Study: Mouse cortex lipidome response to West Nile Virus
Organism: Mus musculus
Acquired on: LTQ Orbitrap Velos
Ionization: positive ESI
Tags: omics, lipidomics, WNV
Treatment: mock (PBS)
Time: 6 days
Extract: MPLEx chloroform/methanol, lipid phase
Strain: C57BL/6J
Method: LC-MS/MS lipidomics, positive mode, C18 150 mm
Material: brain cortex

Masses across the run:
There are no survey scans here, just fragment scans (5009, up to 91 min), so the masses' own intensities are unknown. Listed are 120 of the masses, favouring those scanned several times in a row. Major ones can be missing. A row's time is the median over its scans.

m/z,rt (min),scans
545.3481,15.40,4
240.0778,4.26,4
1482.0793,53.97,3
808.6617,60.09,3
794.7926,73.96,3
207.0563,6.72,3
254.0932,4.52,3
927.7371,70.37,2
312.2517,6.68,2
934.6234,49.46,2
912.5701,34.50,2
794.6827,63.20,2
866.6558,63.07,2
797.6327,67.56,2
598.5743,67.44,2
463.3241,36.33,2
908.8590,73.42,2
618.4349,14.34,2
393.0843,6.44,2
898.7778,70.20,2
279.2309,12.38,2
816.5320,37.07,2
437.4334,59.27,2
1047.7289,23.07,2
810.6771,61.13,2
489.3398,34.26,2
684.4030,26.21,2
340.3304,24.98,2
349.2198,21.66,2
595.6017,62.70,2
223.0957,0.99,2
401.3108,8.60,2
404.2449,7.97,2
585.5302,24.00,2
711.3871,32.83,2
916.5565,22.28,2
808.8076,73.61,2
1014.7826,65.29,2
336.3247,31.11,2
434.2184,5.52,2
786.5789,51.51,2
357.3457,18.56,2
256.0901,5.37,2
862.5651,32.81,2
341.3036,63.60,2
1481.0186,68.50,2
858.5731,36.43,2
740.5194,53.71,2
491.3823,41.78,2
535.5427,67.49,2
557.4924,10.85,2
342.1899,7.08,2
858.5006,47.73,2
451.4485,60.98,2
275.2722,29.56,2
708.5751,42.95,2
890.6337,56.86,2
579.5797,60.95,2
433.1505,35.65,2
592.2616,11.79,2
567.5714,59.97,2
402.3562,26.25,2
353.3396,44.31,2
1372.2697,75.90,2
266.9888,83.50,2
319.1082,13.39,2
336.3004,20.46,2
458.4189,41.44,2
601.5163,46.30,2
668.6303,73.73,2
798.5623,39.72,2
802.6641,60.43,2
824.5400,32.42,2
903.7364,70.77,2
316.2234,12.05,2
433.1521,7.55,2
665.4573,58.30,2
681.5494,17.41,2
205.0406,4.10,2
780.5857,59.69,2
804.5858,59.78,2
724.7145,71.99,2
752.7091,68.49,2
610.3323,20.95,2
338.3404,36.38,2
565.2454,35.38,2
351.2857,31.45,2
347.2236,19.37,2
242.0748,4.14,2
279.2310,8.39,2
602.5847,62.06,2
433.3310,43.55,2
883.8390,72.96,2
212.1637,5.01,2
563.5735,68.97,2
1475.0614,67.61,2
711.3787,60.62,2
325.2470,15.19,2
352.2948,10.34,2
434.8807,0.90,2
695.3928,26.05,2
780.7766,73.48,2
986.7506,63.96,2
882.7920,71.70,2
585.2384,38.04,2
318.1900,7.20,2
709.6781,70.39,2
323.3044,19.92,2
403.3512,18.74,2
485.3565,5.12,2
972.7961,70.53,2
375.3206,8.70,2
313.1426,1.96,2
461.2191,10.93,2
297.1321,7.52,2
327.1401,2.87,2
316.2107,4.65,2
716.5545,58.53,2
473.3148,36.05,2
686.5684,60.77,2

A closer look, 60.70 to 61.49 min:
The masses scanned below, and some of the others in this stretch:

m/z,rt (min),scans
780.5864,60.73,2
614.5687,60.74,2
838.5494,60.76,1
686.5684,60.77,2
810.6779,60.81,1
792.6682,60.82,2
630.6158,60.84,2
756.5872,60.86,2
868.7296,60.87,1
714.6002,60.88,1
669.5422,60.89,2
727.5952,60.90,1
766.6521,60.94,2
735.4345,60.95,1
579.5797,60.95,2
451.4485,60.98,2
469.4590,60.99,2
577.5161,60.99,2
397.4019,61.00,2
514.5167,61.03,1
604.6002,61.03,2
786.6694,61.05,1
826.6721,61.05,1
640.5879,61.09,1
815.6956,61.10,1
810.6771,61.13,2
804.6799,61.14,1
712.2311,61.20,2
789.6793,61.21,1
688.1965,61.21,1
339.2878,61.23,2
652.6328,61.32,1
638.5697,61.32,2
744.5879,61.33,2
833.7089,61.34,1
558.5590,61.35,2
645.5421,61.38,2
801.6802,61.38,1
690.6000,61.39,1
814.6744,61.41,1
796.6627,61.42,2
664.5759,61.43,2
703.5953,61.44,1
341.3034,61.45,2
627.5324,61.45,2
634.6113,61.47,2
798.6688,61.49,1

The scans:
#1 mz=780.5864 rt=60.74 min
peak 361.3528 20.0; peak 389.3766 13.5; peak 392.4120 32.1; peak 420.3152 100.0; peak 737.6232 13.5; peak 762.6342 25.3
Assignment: Best ion formula, uncertain: C45H83NO7P+. Likely class: Glycerophospholipids.
Annotated peaks: m/z 389.3766 C27H49O+

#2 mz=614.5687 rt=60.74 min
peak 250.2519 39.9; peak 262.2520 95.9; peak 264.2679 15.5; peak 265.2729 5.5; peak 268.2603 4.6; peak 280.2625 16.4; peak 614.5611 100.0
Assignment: Formula candidates: C37H76NO5+ 0.89. If C37H76NO5+: peaks explained: 280.2625 C18H34NO+, 264.2679 C18H34N+, 262.2520 C18H32N+, 250.2519 C17H32N+.

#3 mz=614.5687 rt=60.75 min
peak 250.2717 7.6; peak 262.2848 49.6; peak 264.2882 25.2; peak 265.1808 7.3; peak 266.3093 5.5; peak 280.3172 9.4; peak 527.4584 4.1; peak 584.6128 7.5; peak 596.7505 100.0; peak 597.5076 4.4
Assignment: Best ion formula, uncertain: C37H76NO5+. A better scan would help confirm this.

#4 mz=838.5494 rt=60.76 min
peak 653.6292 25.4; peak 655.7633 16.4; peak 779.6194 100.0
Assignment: Best ion formula, uncertain: C46H79NO10P+. What was isolated is the M+2 isotope of that ion.

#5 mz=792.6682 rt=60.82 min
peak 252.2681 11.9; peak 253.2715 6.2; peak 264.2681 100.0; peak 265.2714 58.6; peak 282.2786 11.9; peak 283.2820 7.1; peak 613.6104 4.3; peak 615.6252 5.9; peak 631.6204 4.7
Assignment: Tentatively the lipid HexCer 42:2;O2 (C48H91NO8, [M+H-H2O]+).
Annotated peaks: m/z 613.6104 C39H81O4+; m/z 282.2786 C18H36NO+; m/z 264.2681 C18H34N+; m/z 252.2681 C17H34N+

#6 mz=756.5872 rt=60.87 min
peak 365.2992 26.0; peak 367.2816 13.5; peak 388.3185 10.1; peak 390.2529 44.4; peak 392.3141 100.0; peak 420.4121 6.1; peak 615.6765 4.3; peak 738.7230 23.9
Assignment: Best ion formula, uncertain: C43H83NO7P+.
Annotated peaks: m/z 392.3141 C24H42NO3+

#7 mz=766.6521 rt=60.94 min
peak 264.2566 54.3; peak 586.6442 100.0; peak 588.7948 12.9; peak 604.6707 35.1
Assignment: Ion formula C46H88NO7+; adduct and structure open. A better scan would help confirm this.

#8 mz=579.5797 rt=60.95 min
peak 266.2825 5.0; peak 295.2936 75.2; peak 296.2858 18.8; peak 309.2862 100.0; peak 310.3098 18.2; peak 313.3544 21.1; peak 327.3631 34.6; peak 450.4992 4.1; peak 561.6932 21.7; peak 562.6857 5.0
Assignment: Ion formula C37H75N2O2+; adduct and structure open. A better scan would help confirm this. Much of the strong signal is not assigned to this ion.

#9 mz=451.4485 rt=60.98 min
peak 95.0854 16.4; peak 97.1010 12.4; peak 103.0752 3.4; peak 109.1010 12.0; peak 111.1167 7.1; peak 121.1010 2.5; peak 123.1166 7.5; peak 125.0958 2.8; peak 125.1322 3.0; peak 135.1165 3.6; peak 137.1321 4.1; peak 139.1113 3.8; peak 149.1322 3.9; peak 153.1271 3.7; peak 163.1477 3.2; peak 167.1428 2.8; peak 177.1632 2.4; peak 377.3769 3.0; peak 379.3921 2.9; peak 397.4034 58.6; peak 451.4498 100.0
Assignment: Best ion formula, uncertain: C30H59O2+. This ion alone may not settle the call.
Annotated peaks: m/z 451.4498 precursor; m/z 397.4034 C26H53O2+ (loss of C4H6); m/z 379.3921 C26H51O+ (loss of C4H8O); m/z 377.3769 C26H49O+ (loss of C4H10O); m/z 177.1632 C13H21+; m/z 167.1428 C11H19O+; m/z 163.1477 C12H19+; m/z 153.1271 C10H17O+; m/z 149.1322 C11H17+; m/z 139.1113 C9H15O+; m/z 137.1321 C10H17+; m/z 135.1165 C10H15+; m/z 125.1322 C9H17+; m/z 125.0958 C8H13O+; m/z 123.1166 C9H15+; m/z 121.1010 C9H13+; m/z 111.1167 C8H15+; m/z 109.1010 C8H13+; m/z 103.0752 C5H11O2+; m/z 97.1010 C7H13+; m/z 95.0854 C7H11+

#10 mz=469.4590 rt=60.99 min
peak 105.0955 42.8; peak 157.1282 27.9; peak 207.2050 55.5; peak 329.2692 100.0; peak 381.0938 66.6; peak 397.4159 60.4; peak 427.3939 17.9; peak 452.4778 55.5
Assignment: Best ion formula, uncertain: C30H61O3+. A better scan would help confirm this.

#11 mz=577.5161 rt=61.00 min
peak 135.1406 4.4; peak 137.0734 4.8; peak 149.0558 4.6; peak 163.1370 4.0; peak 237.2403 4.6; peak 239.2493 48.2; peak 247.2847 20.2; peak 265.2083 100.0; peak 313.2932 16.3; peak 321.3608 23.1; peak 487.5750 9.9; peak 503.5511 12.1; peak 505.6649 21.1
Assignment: Ion formula C37H69O4+; adduct and structure open. A better scan would help confirm this.

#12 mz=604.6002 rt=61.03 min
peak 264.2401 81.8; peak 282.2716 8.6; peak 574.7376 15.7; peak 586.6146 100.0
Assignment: Best ion formula, uncertain: C40H78NO2+. A better scan would help confirm this. Much of the strong signal is not assigned to this ion.

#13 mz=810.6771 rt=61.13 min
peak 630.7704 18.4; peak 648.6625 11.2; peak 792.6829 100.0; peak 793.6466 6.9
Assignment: Best ion formula, uncertain: C48H92NO8+. A better scan would help confirm this. Much of the strong signal is not assigned to this ion.

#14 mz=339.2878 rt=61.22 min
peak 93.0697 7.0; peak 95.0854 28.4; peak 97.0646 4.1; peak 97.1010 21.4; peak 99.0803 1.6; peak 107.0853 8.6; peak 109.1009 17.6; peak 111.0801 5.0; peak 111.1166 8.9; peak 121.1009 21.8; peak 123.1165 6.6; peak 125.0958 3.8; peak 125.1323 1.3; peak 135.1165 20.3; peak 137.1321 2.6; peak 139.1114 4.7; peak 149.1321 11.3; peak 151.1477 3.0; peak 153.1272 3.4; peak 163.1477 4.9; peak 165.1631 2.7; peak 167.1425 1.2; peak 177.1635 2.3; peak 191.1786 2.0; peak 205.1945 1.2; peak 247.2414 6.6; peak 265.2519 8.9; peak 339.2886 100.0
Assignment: Ion C21H39O3+, likely [M+H-H2O]+ of C21H40O4; structure open.
Annotated peaks: m/z 339.2886 precursor; m/z 265.2519 C18H33O+ (loss of C3H6O2); m/z 247.2414 C18H31+ (loss of C3H8O3); m/z 205.1945 C15H25+; m/z 191.1786 C14H23+; m/z 177.1635 C13H21+; m/z 167.1425 C11H19O+; m/z 165.1631 C12H21+; m/z 163.1477 C12H19+; m/z 153.1272 C10H17O+; m/z 151.1477 C11H19+; m/z 149.1321 C11H17+; m/z 139.1114 C9H15O+; m/z 137.1321 C10H17+; m/z 135.1165 C10H15+; m/z 125.1323 C9H17+; m/z 125.0958 C8H13O+; m/z 123.1165 C9H15+; m/z 121.1009 C9H13+; m/z 111.1166 C8H15+; m/z 111.0801 C7H11O+; m/z 109.1009 C8H13+; m/z 107.0853 C8H11+; m/z 99.0803 C6H11O+; m/z 97.1010 C7H13+; m/z 97.0646 C6H9O+; m/z 95.0854 C7H11+; m/z 93.0697 C7H9+

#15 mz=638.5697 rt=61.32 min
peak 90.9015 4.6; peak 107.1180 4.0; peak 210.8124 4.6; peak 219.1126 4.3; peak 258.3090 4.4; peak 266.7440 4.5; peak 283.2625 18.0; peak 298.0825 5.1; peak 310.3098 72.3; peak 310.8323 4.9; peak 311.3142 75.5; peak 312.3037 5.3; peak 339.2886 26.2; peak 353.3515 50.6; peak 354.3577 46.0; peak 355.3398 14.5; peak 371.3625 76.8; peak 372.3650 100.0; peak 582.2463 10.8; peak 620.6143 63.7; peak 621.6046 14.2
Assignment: Best ion formula, uncertain: C39H76NO5+.

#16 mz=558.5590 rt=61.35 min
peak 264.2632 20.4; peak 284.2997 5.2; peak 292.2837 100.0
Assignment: Ion formula C38H72NO+; adduct and structure open. A better scan would help confirm this. Much of the strong signal is not assigned to this ion.

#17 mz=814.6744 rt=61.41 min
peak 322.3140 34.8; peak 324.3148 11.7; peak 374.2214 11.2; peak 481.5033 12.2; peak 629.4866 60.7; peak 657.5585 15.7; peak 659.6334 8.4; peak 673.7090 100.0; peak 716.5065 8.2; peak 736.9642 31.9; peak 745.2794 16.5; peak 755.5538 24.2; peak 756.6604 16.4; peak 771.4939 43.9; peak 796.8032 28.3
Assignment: Best ion formula, uncertain: C47H92NO9+. This ion alone may not settle the call.

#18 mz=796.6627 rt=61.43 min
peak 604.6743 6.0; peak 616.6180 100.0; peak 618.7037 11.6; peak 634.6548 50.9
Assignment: Ion formula C47H90NO8+; adduct and structure open. A better scan would help confirm this.

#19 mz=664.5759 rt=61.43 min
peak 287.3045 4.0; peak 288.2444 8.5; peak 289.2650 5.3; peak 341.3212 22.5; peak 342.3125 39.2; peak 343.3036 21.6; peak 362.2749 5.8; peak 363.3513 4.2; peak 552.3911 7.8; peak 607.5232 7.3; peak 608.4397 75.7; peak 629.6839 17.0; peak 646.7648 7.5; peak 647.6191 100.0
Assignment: Best ion formula, uncertain: C41H76NO5+. What was isolated is the M+2 isotope of that ion.

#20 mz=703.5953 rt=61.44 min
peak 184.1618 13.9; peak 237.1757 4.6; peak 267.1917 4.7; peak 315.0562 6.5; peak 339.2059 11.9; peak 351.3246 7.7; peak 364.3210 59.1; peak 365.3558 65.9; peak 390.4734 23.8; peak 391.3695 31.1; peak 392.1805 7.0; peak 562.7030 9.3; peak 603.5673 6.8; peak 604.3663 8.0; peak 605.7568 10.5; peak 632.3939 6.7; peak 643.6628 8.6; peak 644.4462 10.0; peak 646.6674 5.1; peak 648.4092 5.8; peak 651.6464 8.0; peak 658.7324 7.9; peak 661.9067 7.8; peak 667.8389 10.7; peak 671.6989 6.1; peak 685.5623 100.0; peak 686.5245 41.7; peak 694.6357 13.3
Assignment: Best ion formula, uncertain: C43H79N2O5+. This ion alone may not settle the call.

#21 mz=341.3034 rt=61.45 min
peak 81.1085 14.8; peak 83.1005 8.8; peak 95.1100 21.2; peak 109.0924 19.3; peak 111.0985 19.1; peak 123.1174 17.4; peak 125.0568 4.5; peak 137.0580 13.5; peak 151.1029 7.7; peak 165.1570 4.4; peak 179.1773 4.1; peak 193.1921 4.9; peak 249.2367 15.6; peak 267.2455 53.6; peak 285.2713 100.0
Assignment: Best ion formula, uncertain: C21H41O3+. Much of the strong signal is not assigned to this ion.

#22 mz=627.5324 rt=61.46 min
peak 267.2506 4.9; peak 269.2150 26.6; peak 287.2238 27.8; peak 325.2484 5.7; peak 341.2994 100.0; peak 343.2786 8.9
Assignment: Ion formula C41H71O4+; adduct and structure open. A better scan would help confirm this. Much of the strong signal is not assigned to this ion.

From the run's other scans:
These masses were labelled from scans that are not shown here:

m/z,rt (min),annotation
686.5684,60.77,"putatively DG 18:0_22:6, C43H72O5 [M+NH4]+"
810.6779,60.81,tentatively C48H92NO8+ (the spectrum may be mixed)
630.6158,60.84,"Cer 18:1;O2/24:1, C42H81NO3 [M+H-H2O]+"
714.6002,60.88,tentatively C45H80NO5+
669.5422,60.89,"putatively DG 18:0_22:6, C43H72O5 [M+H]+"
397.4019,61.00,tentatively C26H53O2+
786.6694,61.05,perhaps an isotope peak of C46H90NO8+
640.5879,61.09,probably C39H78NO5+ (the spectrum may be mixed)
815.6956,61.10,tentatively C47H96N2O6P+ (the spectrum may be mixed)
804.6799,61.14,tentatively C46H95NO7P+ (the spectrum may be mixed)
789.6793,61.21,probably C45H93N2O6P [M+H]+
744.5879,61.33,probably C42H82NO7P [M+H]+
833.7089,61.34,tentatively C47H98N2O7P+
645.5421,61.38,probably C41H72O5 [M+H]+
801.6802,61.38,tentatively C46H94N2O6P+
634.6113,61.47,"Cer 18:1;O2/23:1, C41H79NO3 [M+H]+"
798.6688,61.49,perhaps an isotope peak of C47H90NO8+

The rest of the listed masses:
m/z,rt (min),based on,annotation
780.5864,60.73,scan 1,tentatively C45H83NO7P+
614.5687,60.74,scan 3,tentatively C37H76NO5+
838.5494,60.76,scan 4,perhaps an isotope peak of C46H79NO10P+
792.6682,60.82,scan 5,"tentatively HexCer 42:2;O2, C48H91NO8 [M+H-H2O]+"
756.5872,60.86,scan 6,tentatively C43H83NO7P+
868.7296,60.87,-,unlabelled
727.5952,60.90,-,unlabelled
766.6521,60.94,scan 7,probably C46H88NO7+
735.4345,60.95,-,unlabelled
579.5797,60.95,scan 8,probably C37H75N2O2+ (the spectrum may be mixed)
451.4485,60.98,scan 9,tentatively C30H59O2+
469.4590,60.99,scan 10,tentatively C30H61O3+
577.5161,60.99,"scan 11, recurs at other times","probably C37H69O4+ (perhaps background, or a peak's tail)"
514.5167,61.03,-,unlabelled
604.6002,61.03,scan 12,tentatively C40H78NO2+ (the spectrum may be mixed)
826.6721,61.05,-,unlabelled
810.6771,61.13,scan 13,tentatively C48H92NO8+ (the spectrum may be mixed)
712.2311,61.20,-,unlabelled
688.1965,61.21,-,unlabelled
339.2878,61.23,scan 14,probably C21H40O4 [M+H-H2O]+
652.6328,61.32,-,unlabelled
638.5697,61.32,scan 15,tentatively C39H76NO5+
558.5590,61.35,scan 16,probably C38H72NO+ (the spectrum may be mixed)
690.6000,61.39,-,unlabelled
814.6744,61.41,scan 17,tentatively C47H92NO9+
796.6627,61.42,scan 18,probably C47H90NO8+
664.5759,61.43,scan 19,perhaps an isotope peak of C41H76NO5+
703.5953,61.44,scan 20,tentatively C43H79N2O5+
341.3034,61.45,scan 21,tentatively C21H41O3+ (the spectrum may be mixed)
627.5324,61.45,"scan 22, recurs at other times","probably C41H71O4+ (the spectrum may be mixed) (perhaps background, or a peak's tail)"